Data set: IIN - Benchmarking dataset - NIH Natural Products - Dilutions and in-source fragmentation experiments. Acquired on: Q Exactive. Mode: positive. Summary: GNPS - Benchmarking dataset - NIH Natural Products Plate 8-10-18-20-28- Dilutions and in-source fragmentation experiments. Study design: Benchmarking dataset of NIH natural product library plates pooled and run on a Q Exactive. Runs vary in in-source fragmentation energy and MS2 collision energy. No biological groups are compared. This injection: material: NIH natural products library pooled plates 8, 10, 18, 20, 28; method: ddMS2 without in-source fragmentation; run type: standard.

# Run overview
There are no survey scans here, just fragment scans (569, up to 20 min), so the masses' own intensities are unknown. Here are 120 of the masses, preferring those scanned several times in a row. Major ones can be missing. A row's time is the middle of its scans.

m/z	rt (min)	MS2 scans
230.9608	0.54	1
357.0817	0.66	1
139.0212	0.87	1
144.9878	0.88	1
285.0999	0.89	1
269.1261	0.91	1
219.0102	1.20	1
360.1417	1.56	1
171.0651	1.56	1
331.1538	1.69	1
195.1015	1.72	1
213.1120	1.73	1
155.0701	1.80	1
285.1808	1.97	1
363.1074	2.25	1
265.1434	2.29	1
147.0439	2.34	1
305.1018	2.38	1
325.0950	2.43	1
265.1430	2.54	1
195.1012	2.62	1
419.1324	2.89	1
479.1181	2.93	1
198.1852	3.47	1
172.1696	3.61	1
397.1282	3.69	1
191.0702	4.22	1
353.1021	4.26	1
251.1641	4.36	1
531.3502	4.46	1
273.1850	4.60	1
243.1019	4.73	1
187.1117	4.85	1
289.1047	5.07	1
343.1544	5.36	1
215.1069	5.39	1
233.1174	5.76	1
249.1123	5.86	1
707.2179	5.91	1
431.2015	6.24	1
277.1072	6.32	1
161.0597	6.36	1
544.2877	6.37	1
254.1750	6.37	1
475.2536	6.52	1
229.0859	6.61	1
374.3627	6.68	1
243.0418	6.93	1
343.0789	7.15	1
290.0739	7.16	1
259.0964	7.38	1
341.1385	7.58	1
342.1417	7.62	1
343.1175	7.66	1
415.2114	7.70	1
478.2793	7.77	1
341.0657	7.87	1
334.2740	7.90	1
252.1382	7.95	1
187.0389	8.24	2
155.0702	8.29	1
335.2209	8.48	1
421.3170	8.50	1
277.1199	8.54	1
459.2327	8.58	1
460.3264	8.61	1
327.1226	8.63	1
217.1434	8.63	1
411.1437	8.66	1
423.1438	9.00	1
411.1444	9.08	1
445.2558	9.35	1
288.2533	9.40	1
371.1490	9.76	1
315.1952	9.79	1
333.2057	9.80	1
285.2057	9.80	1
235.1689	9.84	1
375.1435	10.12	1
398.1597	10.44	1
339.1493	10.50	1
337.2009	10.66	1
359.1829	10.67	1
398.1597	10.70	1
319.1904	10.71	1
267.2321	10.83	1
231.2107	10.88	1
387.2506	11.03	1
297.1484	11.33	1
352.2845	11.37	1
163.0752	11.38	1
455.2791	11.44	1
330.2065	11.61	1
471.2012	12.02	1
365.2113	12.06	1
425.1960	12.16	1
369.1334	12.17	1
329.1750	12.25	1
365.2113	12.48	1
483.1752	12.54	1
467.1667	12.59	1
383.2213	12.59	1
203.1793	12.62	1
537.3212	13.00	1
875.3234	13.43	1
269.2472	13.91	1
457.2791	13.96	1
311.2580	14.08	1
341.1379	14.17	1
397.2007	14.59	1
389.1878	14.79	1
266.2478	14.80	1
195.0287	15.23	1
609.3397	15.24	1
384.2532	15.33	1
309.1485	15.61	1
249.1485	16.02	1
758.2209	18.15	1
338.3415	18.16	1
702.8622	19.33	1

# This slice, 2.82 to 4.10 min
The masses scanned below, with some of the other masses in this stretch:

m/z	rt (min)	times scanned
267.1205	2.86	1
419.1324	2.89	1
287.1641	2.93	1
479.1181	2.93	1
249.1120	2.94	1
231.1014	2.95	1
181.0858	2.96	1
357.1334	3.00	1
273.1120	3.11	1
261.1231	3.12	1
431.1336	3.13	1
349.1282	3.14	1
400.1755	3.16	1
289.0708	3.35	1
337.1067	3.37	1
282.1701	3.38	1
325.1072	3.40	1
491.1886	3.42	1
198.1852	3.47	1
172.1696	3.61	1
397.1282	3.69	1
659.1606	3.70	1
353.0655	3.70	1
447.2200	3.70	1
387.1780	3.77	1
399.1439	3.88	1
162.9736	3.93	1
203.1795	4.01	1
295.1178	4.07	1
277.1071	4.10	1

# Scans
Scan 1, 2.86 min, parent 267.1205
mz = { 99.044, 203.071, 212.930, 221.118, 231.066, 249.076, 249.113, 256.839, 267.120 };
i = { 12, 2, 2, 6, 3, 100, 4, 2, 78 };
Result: Best ion formula, uncertain: C12H20NaO5+. The call may need more than this one scan.

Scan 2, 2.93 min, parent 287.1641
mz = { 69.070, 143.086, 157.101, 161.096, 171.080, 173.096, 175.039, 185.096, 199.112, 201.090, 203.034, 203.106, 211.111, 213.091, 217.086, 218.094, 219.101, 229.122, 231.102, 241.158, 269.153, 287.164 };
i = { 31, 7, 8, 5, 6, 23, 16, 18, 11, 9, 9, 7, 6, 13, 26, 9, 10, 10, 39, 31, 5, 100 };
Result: Composition C18H23O3+; not identified further.
Fragment ions:
  287.164: precursor
  269.153: C18H21O2+ (H2O lost)
  241.158: C17H21O+ (CH2O2 lost)
  231.102: C14H15O3+ (C4H8 lost)
  229.122: C15H17O2+ (C3H6O lost)
  219.101: C13H15O3+ (C5H8 lost)
  218.094: C13H14O3+•
  217.086: C13H13O3+ (C5H10 lost)
  213.091: C14H13O2+ (C4H10O lost)
  211.111: C15H15O+ (C3H8O2 lost)
  203.106: C13H15O2+ (C5H8O lost)
  201.090: C13H13O2+ (C5H10O lost)
  199.112: C14H15O+ (C4H8O2 lost)
  185.096: C13H13O+
  175.039: C10H7O3+
  173.096: C12H13O+
  171.080: C12H11O+
  161.096: C11H13O+
  157.101: C12H13+
  143.086: C11H11+
  69.070: C5H9+

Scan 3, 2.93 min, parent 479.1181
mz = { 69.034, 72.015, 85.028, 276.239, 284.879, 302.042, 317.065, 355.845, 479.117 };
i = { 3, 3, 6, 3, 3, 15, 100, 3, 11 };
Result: Composition C22H23O12+; not identified further. Likely class: Flavonoids.
Fragment ions:
  479.117: precursor
  317.065: C16H13O7+
  302.042: C15H10O7+•
  85.028: C4H5O2+

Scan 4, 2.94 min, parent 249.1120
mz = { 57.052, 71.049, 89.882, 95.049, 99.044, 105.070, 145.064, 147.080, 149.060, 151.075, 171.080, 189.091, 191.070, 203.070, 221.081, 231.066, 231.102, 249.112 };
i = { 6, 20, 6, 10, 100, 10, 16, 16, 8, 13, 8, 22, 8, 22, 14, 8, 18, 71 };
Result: Composition C14H17O4+; not identified further.
Fragment ions:
  249.112: precursor
  231.102: C14H15O3+ (H2O lost)
  221.081: C12H13O4+ (C2H4 lost)
  203.070: C12H11O3+ (C2H6O lost)
  191.070: C11H11O3+ (C3H6O lost)
  189.091: C12H13O2+ (C2H4O2 lost)
  171.080: C12H11O+ (C2H6O3 lost)
  151.075: C9H11O2+ (C5H6O2 lost)
  149.060: C9H9O2+
  147.080: C10H11O+
  145.064: C10H9O+
  105.070: C8H9+
  99.044: C5H7O2+
  95.049: C6H7O+
  71.049: C4H7O+

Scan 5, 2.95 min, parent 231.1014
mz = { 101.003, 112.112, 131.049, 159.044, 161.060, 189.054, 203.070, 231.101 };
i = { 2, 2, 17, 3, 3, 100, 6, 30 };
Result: Composition C14H15O3+; not identified further. Likely class: Coumarins and derivatives.
Fragment ions:
  231.101: precursor
  203.070: C12H11O3+ (C2H4 lost)
  189.054: C11H9O3+ (C3H6 lost)
  131.049: C9H7O+

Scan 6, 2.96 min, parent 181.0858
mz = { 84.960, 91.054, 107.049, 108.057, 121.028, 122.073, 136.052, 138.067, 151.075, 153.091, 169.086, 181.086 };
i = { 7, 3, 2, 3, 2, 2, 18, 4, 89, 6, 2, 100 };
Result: Tentatively (2,4,5-trimethoxyphenyl)methanol, COc1cc(OC)c(OC)cc1CO (C10H14O4, [M+H-H2O]+). Likely class: Phenol ethers.
Candidates for C10H14O4 [M+H-H2O]+, with the chance of each:
  (2,4,5-trimethoxyphenyl)methanol, COc1cc(OC)c(OC)cc1CO 68%
  (2,3,6-trimethoxyphenyl)methanol, COc1ccc(OC)c(OC)c1CO 8%
  not listed 24%
Fragment ions:
  181.086: precursor
  153.091: C9H13O2+ (CO lost)
  151.075: C9H11O2+ (CH2O lost)
  136.052: C8H8O2+•

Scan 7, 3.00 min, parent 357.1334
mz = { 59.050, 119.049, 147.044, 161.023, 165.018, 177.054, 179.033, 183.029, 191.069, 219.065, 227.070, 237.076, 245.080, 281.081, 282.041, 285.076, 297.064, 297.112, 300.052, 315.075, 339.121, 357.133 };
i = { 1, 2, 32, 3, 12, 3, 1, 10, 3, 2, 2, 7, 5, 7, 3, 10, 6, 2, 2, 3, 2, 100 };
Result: Level 3: C20H20O6 | [M+H]+ | CC(C)(O)C1Oc2cc3c(cc2C1O)C(=O)CC(c1ccc(O)cc1)O3 or isomer. Compound class: Phenylpropanoids and polyketides > Flavonoids.
Fragment ions:
  357.133: precursor
  297.112: C18H17O4+ (C2H4O2 lost)
  285.076: C16H13O5+ (C4H8O lost)
  281.081: C17H13O4+ (C3H8O2 lost)
  245.080: C14H13O4+
  237.076: C12H13O5+
  219.065: C12H11O4+
  191.069: C11H11O3+
  183.029: C8H7O5+
  179.033: C9H7O4+
  177.054: C10H9O3+
  165.018: C8H5O4+
  161.023: C9H5O3+
  147.044: C9H7O2+
  119.049: C8H7O+

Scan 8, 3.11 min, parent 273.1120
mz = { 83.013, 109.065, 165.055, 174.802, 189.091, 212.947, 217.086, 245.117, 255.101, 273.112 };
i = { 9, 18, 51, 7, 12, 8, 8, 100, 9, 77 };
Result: Composition C16H17O4+; not identified further.
Fragment ions:
  273.112: precursor
  255.101: C16H15O3+ (H2O lost)
  245.117: C15H17O3+ (CO lost)
  217.086: C13H13O3+ (C3H4O lost)
  189.091: C12H13O2+ (C4H4O2 lost)
  165.055: C9H9O3+
  109.065: C7H9O+
  83.013: C4H3O2+

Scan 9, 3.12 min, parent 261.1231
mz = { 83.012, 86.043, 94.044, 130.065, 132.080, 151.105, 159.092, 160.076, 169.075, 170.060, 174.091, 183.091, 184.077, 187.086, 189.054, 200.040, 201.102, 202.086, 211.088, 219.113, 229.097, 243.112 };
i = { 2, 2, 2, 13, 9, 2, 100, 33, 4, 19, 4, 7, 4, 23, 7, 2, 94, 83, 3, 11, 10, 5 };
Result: Tentatively methyl (2S)-2-acetamido-3-(1H-indol-3-yl)propanoate, COC(=O)C(Cc1c[nH]c2ccccc12)NC(C)=O (C14H16N2O3, [M+H]+). Likely class: Carboxylic acids and derivatives.
Candidates for C14H16N2O3 [M+H]+, with the chance of each:
  methyl (2S)-2-acetamido-3-(1H-indol-3-yl)propanoate, COC(=O)C(Cc1c[nH]c2ccccc12)NC(C)=O 66%
  N-acetyl-N-[2-(5-hydroxy-1H-indol-3-yl)ethyl]acetamide, CC(=O)N(CCc1c[nH]c2ccc(O)cc12)C(C)=O 6%
  not listed 28%
Fragment ions:
  243.112: C14H15N2O2+ (H2O lost)
  229.097: C13H13N2O2+ (CH4O lost)
  219.113: C12H15N2O2+ (C2H2O lost)
  202.086: C12H12NO2+ (C2H5NO lost)
  201.102: C12H13N2O+ (C2H4O2 lost)
  189.054: C11H9O3+ (C3H8N2 lost)
  187.086: C11H11N2O+ (C3H6O2 lost)
  183.091: C12H11N2+ (C2H6O3 lost)
  170.060: C11H8NO+ (C3H9NO2 lost)
  160.076: C10H10NO+
  159.092: C10H11N2+
  132.080: C9H10N+
  130.065: C9H8N+

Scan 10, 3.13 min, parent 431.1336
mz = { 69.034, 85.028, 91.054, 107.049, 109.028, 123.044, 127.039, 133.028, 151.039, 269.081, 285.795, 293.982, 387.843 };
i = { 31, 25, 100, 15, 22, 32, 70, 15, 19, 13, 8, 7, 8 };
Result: Composition C22H23O9+; not identified further.
Fragment ions:
  269.081: C16H13O4+
  151.039: C8H7O3+
  133.028: C8H5O2+
  127.039: C6H7O3+
  123.044: C7H7O2+
  109.028: C6H5O2+
  107.049: C7H7O+
  91.054: C7H7+
  85.028: C4H5O2+
  69.034: C4H5O+

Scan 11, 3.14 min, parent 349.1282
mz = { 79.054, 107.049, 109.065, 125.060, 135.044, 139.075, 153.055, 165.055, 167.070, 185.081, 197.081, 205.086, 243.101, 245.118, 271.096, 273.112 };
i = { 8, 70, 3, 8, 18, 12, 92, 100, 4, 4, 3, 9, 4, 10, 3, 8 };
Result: Composition C18H21O7+; not identified further.
Fragment ions:
  273.112: C16H17O4+ (C2H4O3 lost)
  245.118: C15H17O3+
  205.086: C12H13O3+
  185.081: C9H13O4+
  165.055: C9H9O3+
  153.055: C8H9O3+
  139.075: C8H11O2+
  135.044: C8H7O2+
  125.060: C7H9O2+
  107.049: C7H7O+
  79.054: C6H7+

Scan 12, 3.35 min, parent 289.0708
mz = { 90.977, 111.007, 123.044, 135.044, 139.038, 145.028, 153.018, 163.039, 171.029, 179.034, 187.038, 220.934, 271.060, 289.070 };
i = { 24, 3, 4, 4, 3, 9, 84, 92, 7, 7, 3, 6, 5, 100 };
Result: Putatively Eriodictyol (C15H12O6, [M+H]+): O=C1CC(c2ccc(O)c(O)c2)Oc2cc(O)cc(O)c21 The spectrum does not separate it from O=C1c2cc(O)cc(O)c2OCC1c1ccc(O)c(O)c1. Compound class: Phenylpropanoids and polyketides > Flavonoids.
Fragment ions:
  289.070: precursor
  271.060: C15H11O5+ (H2O lost)
  187.038: C11H7O3+
  179.034: C9H7O4+
  171.029: C7H7O5+
  163.039: C9H7O3+
  153.018: C7H5O4+
  145.028: C9H5O2+
  139.038: C7H7O3+
  135.044: C8H7O2+
  123.044: C7H7O2+
  111.007: C5H3O3+

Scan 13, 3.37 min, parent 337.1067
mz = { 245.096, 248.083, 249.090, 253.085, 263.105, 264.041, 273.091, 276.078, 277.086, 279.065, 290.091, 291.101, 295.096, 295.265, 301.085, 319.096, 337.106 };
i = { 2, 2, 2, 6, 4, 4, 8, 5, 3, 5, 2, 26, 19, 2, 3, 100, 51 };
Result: Level 2: 3-hydroxy-8-methoxy-3-methyl-2,4-dihydrobenzo[a]anthracene-1,7,12-trione | C20H16O5 | [M+H]+ | c1ccc(OC)c2c1C(=O)c1c(ccc3c1C(=O)CC(C)(O)C3)C2=O. Belongs to Phenylpropanoids and polyketides > Angucyclines.
Fragment ions:
  337.106: precursor
  319.096: C20H15O4+ (H2O lost)
  295.096: C18H15O4+ (C2H2O lost)
  291.101: C19H15O3+ (CH2O2 lost)
  279.065: C17H11O4+ (C3H6O lost)
  277.086: C18H13O3+ (C2H4O2 lost)
  273.091: C19H13O2+ (CH2O2 + H2O lost)
  253.085: C16H13O3+ (C4H4O2 lost)
  249.090: C17H13O2+ (C3H4O3 lost)
  245.096: C18H13O+ (C2H4O4 lost)

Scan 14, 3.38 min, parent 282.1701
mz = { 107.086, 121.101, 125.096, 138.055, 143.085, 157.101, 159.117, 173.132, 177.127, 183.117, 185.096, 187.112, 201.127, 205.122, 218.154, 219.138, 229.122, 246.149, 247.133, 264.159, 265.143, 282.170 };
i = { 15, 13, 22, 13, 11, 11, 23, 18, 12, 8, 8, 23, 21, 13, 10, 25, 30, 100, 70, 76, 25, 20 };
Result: C15H23NO4, seen as [M+H]+. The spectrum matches Cycloheximide, CC1CC(C)C(=O)C(C(O)CC2CC(=O)N=C(O)C2)C1 (MSI level 2). Belongs to Piperidines.
Fragment ions:
  282.170: precursor
  265.143: C15H21O4+ (NH3 lost)
  264.159: C15H22NO3+ (H2O lost)
  247.133: C15H19O3+ (H2O + NH3 lost)
  246.149: C15H20NO2+ (2 H2O lost)
  229.122: C15H17O2+ (2 H2O + NH3 lost)
  219.138: C14H19O2+ (CH5NO2 lost)
  218.154: C14H20NO+ (CH2O2 + H2O lost)
  205.122: C13H17O2+ (C2H7NO2 lost)
  201.127: C14H17O+
  187.112: C13H15O+
  185.096: C13H13O+
  183.117: C14H15+
  177.127: C12H17O+
  173.132: C13H17+
  159.117: C12H15+
  157.101: C12H13+
  143.085: C11H11+
  138.055: C7H8NO2+
  125.096: C8H13O+ from *C1CC(C)CC(C)C1=O
  121.101: C9H13+
  107.086: C8H11+

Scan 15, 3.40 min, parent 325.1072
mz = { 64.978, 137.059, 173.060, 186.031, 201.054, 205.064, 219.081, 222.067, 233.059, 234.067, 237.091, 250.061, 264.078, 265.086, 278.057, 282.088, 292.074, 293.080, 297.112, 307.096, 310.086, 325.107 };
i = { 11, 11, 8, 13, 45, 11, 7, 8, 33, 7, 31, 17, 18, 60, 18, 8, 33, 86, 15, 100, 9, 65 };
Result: Composition C19H17O5+; not identified further.
Fragment ions:
  325.107: precursor
  307.096: C19H15O4+ (H2O lost)
  297.112: C18H17O4+ (CO lost)
  293.080: C18H13O4+ (CH4O lost)
  292.074: C18H12O4+•
  278.057: C17H10O4+•
  265.086: C17H13O3+ (C2H4O2 lost)
  264.078: C17H12O3+•
  250.061: C16H10O3+•
  237.091: C16H13O2+ (C3H4O3 lost)
  233.059: C16H9O2+ (C3H8O3 lost)
  219.081: C16H11O+
  205.064: C15H9O+
  201.054: C12H9O3+
  186.031: C11H6O3+•
  173.060: C11H9O2+
  137.059: C8H9O2+

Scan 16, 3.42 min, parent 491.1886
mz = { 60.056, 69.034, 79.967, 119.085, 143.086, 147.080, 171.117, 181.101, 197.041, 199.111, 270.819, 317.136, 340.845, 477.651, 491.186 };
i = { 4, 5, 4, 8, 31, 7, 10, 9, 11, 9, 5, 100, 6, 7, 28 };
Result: Ion C23H32NaO10+, likely [M+Na]+ of C23H32O10; structure open. Likely class: Prenol lipids.
Candidates for C23H32O10 [M+Na]+, with the chance of each:
  C=C(C(=O)OC1CC2(C)C(O)CCC(C=O)C2C(O)C1C(=C)C(=O)OC)C(O)COC(C)=O 17%
  C=CC1(C)CC(OC(=O)C(=C)C(O)COC(C)=O)C(C(=C)C(=O)OC)C(O)C1C1(CO)CO1 (in silico) 5%
  not listed 78%
Fragment ions:
  491.186: precursor
  317.136: C16H22NaO5+
  199.111: C14H15O+
  197.041: C7H10NaO5+
  181.101: C14H13+
  171.117: C13H15+
  147.080: C10H11O+
  143.086: C11H11+
  119.085: C9H11+
  69.034: C4H5O+

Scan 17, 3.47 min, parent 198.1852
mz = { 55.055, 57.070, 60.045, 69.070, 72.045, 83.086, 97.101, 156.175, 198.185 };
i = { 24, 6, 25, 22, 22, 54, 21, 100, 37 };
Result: Level 3: related to the [M+H-H2O]+ ion of N-(10-hydroxy-10-methylundecyl)acetamide, CC(=O)NCCCCCCCCCC(C)(C)O, with -C2H4 (-28.0313 Da). That gives C12H24NO+. The formula is firmer than the structure.
Fragment ions:
  198.185: precursor
  156.175: C10H22N+ (C2H2O lost)
  97.101: C7H13+
  83.086: C6H11+
  72.045: C3H6NO+
  69.070: C5H9+
  60.045: C2H6NO+
  57.070: C4H9+
  55.055: C4H7+

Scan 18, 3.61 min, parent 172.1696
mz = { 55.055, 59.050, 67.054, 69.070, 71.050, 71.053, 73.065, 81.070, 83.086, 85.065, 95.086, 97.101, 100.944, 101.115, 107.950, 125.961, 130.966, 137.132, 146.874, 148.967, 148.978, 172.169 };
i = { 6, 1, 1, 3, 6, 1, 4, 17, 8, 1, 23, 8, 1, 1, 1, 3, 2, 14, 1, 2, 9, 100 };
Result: Composition C10H22NO+; not identified further.
Fragment ions:
  172.169: precursor
  137.132: C10H17+ (H2O + NH3 lost)
  97.101: C7H13+ (C3H9NO lost)
  95.086: C7H11+
  85.065: C5H9O+ (C5H13N lost)
  83.086: C6H11+ (C4H11NO lost)
  81.070: C6H9+
  73.065: C4H9O+ (C6H13N lost)
  71.050: C4H7O+
  69.070: C5H9+
  67.054: C5H7+
  59.050: C3H7O+
  55.055: C4H7+

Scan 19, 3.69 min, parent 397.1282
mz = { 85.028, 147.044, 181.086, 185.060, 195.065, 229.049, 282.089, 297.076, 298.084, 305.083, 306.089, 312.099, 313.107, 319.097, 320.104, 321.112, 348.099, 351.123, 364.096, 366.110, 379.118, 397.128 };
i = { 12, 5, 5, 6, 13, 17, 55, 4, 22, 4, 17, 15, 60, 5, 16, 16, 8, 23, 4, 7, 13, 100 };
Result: Neutral formula C22H22O8 ([M+H-H2O]+); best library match Podophyllotoxin, SMILES COc1cc(C2c3cc4c(cc3C(O)C3COC(=O)C23)OCO4)cc(OC)c1OC. Belongs to Lignans, neolignans and related compounds > Lignan lactones.
Fragment ions:
  397.128: precursor
  379.118: C22H19O6+ (H2O lost)
  366.110: C21H18O6+•
  351.123: C21H19O5+ (CH2O2 lost)
  348.099: C21H16O5+•
  321.112: C20H17O4+ (C2H4O3 lost)
  320.104: C20H16O4+•
  313.107: C18H17O5+ (C4H4O2 lost)
  312.099: C18H16O5+•
  306.089: C19H14O4+•
  298.084: C17H14O5+•
  297.076: C17H13O5+
  282.089: C17H14O4+•
  229.049: C13H9O4+
  195.065: C10H11O4+
  185.060: C12H9O2+
  181.086: C10H13O3+
  147.044: C9H7O2+
  85.028: C4H5O2+

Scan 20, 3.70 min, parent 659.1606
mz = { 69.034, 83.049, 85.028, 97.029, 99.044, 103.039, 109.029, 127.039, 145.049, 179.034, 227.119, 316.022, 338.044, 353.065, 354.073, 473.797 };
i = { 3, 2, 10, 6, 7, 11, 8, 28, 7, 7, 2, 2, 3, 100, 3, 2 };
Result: Level 2: Rutarensin | C31H30O16 | [M+H]+ | COc1cc2cc(Oc3ccc4ccc(=O)oc4c3)c(=O)oc2cc1OC1OC(COC(=O)CC(C)(O)CC(=O)O)C(O)C(O)C1O Regioisomers cannot be ruled out by MS2. (Phenylpropanoids and polyketides > Coumarins and derivatives).
Fragment ions:
  353.065: C19H13O7+
  179.034: C9H7O4+
  145.049: C6H9O4+
  127.039: C6H7O3+
  109.029: C6H5O2+
  103.039: C4H7O3+
  99.044: C5H7O2+
  97.029: C5H5O2+
  85.028: C4H5O2+

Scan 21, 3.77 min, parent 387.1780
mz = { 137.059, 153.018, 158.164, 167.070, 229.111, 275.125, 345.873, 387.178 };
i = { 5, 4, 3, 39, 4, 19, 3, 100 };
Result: Ion C20H28NaO6+, likely [M+Na]+ of C20H28O6; structure open.
Fragment ions:
  387.178: precursor
  275.125: C14H20NaO4+
  167.070: C9H11O3+
  153.018: C7H5O4+
  137.059: C8H9O2+

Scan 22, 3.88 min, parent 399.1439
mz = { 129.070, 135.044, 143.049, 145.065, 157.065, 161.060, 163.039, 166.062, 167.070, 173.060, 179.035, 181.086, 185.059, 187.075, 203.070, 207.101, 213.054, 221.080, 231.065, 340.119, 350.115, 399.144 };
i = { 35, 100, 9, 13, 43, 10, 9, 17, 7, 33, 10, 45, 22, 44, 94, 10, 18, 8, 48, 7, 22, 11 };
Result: Ion C22H23O7+, likely [M+H]+ of C22H22O7; structure open.
Fragment ions:
  399.144: precursor
  350.115: C21H18O5+•
  231.065: C13H11O4+
  213.054: C13H9O3+
  207.101: C12H15O3+
  203.070: C12H11O3+
  187.075: C12H11O2+
  185.059: C12H9O2+
  181.086: C10H13O3+
  179.035: C9H7O4+
  173.060: C11H9O2+
  167.070: C9H11O3+
  166.062: C9H10O3+•
  163.039: C9H7O3+
  161.060: C10H9O2+
  157.065: C11H9O+
  145.065: C10H9O+
  143.049: C10H7O+
  135.044: C8H7O2+
  129.070: C10H9+

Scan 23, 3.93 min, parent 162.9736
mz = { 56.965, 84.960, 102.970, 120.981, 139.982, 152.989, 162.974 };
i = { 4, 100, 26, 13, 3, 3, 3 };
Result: Likely inorganic or metal-containing ion.

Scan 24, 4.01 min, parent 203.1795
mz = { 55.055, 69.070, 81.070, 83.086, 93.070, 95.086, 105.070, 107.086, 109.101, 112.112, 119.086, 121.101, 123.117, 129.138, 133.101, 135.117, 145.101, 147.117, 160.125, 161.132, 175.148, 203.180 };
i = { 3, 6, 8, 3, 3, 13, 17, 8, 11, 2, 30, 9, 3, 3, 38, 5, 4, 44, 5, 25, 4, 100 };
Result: Composition C15H23+; not identified further.
Fragment ions:
  203.180: precursor
  175.148: C13H19+ (C2H4 lost)
  161.132: C12H17+ (C3H6 lost)
  160.125: C12H16+•
  147.117: C11H15+ (C4H8 lost)
  145.101: C11H13+ (C4H10 lost)
  135.117: C10H15+ (C5H8 lost)
  133.101: C10H13+ (C5H10 lost)
  123.117: C9H15+ (C6H8 lost)
  121.101: C9H13+ (C6H10 lost)
  119.086: C9H11+ (C6H12 lost)
  109.101: C8H13+ (C7H10 lost)
  107.086: C8H11+ (C7H12 lost)
  105.070: C8H9+ (C7H14 lost)
  95.086: C7H11+
  93.070: C7H9+
  83.086: C6H11+
  81.070: C6H9+
  69.070: C5H9+
  55.055: C4H7+

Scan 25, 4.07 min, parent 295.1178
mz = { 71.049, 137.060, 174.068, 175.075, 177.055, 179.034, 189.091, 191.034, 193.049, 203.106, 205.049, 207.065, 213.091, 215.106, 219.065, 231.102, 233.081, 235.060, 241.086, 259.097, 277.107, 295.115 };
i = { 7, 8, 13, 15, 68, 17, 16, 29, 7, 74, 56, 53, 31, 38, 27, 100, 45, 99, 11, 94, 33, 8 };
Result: Putatively 3-(2,4-dihydroxypentyl)-8-hydroxy-6-methoxyisochromen-1-one (C15H18O6, [M+H]+): COc1cc(O)c2c(=O)oc(CC(O)CC(C)O)cc2c1 Isomers are not excluded. (Phenylpropanoids and polyketides > Isocoumarins and derivatives).
Fragment ions:
  295.115: precursor
  277.107: C15H17O5+ (H2O lost)
  259.097: C15H15O4+ (2 H2O lost)
  241.086: C15H13O3+ (3 H2O lost)
  235.060: C12H11O5+ from *C(O)Cc1cc2cc(OC)cc(O)c2c(=O)o1
  233.081: C13H13O4+ (C2H6O2 lost)
  231.102: C14H15O3+ (CH2O2 + H2O lost)
  219.065: C12H11O4+ (C3H8O2 lost)
  215.106: C14H15O2+ (CH4O4 lost)
  213.091: C14H13O2+
  207.065: C11H11O4+ from *Cc1cc2cc(OC)cc(O)c2c(=O)o1
  205.049: C11H9O4+ from *Cc1cc2cc(OC)cc(O)c2c(=O)o1
  203.106: C13H15O2+ (C2H4O4 lost)
  193.049: C10H9O4+ from *c1cc2cc(OC)cc(O)c2c(=O)o1
  191.034: C10H7O4+ from *c1cc2cc(OC)cc(O)c2c(=O)o1
  189.091: C12H13O2+
  179.034: C9H7O4+
  177.055: C10H9O3+
  175.075: C11H11O2+
  174.068: C11H10O2+•
  137.060: C8H9O2+
  71.049: C4H7O+

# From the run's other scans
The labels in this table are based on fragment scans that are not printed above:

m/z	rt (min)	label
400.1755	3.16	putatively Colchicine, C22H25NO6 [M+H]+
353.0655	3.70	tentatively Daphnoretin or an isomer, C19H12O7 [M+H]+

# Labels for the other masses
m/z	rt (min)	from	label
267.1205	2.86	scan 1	tentatively C12H20NaO5+
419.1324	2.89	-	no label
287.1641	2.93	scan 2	C18H23O3+
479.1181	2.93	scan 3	C22H23O12+
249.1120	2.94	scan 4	C14H17O4+
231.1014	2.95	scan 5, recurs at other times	C14H15O3+ (perhaps background, or a peak's tail)
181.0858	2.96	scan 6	tentatively (2,4,5-trimethoxyphenyl)methanol, C10H14O4 [M+H-H2O]+
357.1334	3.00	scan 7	tentatively CC(C)(O)C1Oc2cc3c(cc2C1O)C(=O)CC(c1ccc(O)cc1)O3 or an isomer, C20H20O6 [M+H]+
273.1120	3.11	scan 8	C16H17O4+
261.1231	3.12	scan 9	tentatively methyl (2S)-2-acetamido-3-(1H-indol-3-yl)propanoate, C14H16N2O3 [M+H]+
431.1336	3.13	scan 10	C22H23O9+
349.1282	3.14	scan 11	C18H21O7+
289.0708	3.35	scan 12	putatively Eriodictyol or an isomer, C15H12O6 [M+H]+
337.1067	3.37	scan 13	putatively 3-hydroxy-8-methoxy-3-methyl-2,4-dihydrobenzo[a]anthracene-1,7,12-trione, C20H16O5 [M+H]+
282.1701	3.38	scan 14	putatively Cycloheximide, C15H23NO4 [M+H]+
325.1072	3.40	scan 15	C19H17O5+
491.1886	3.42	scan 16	probably C23H32O10 [M+Na]+
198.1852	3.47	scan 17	C12H24NO+
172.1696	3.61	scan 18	C10H22NO+
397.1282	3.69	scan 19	putatively Podophyllotoxin, C22H22O8 [M+H-H2O]+
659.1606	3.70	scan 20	putatively Rutarensin or an isomer, C31H30O16 [M+H]+
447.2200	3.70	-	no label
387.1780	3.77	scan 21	probably C20H28O6 [M+Na]+
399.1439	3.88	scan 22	probably C22H22O7 [M+H]+
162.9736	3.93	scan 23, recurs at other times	probably an inorganic or metal-containing ion (perhaps background, or a peak's tail)
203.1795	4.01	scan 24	C15H23+
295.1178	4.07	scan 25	putatively 3-(2,4-dihydroxypentyl)-8-hydroxy-6-methoxyisochromen-1-one, C15H18O6 [M+H]+
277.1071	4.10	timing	probably [M+H-H2O]+ of the molecule that gives 295.1178 (C15H18O6)

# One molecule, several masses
- At 4.07 min, 2 masses probably come from one molecule, putatively 3-(2,4-dihydroxypentyl)-8-hydroxy-6-methoxyisochromen-1-one (C15H18O6): 295.1178 [M+H]+ and 277.1071 [M+H-H2O]+.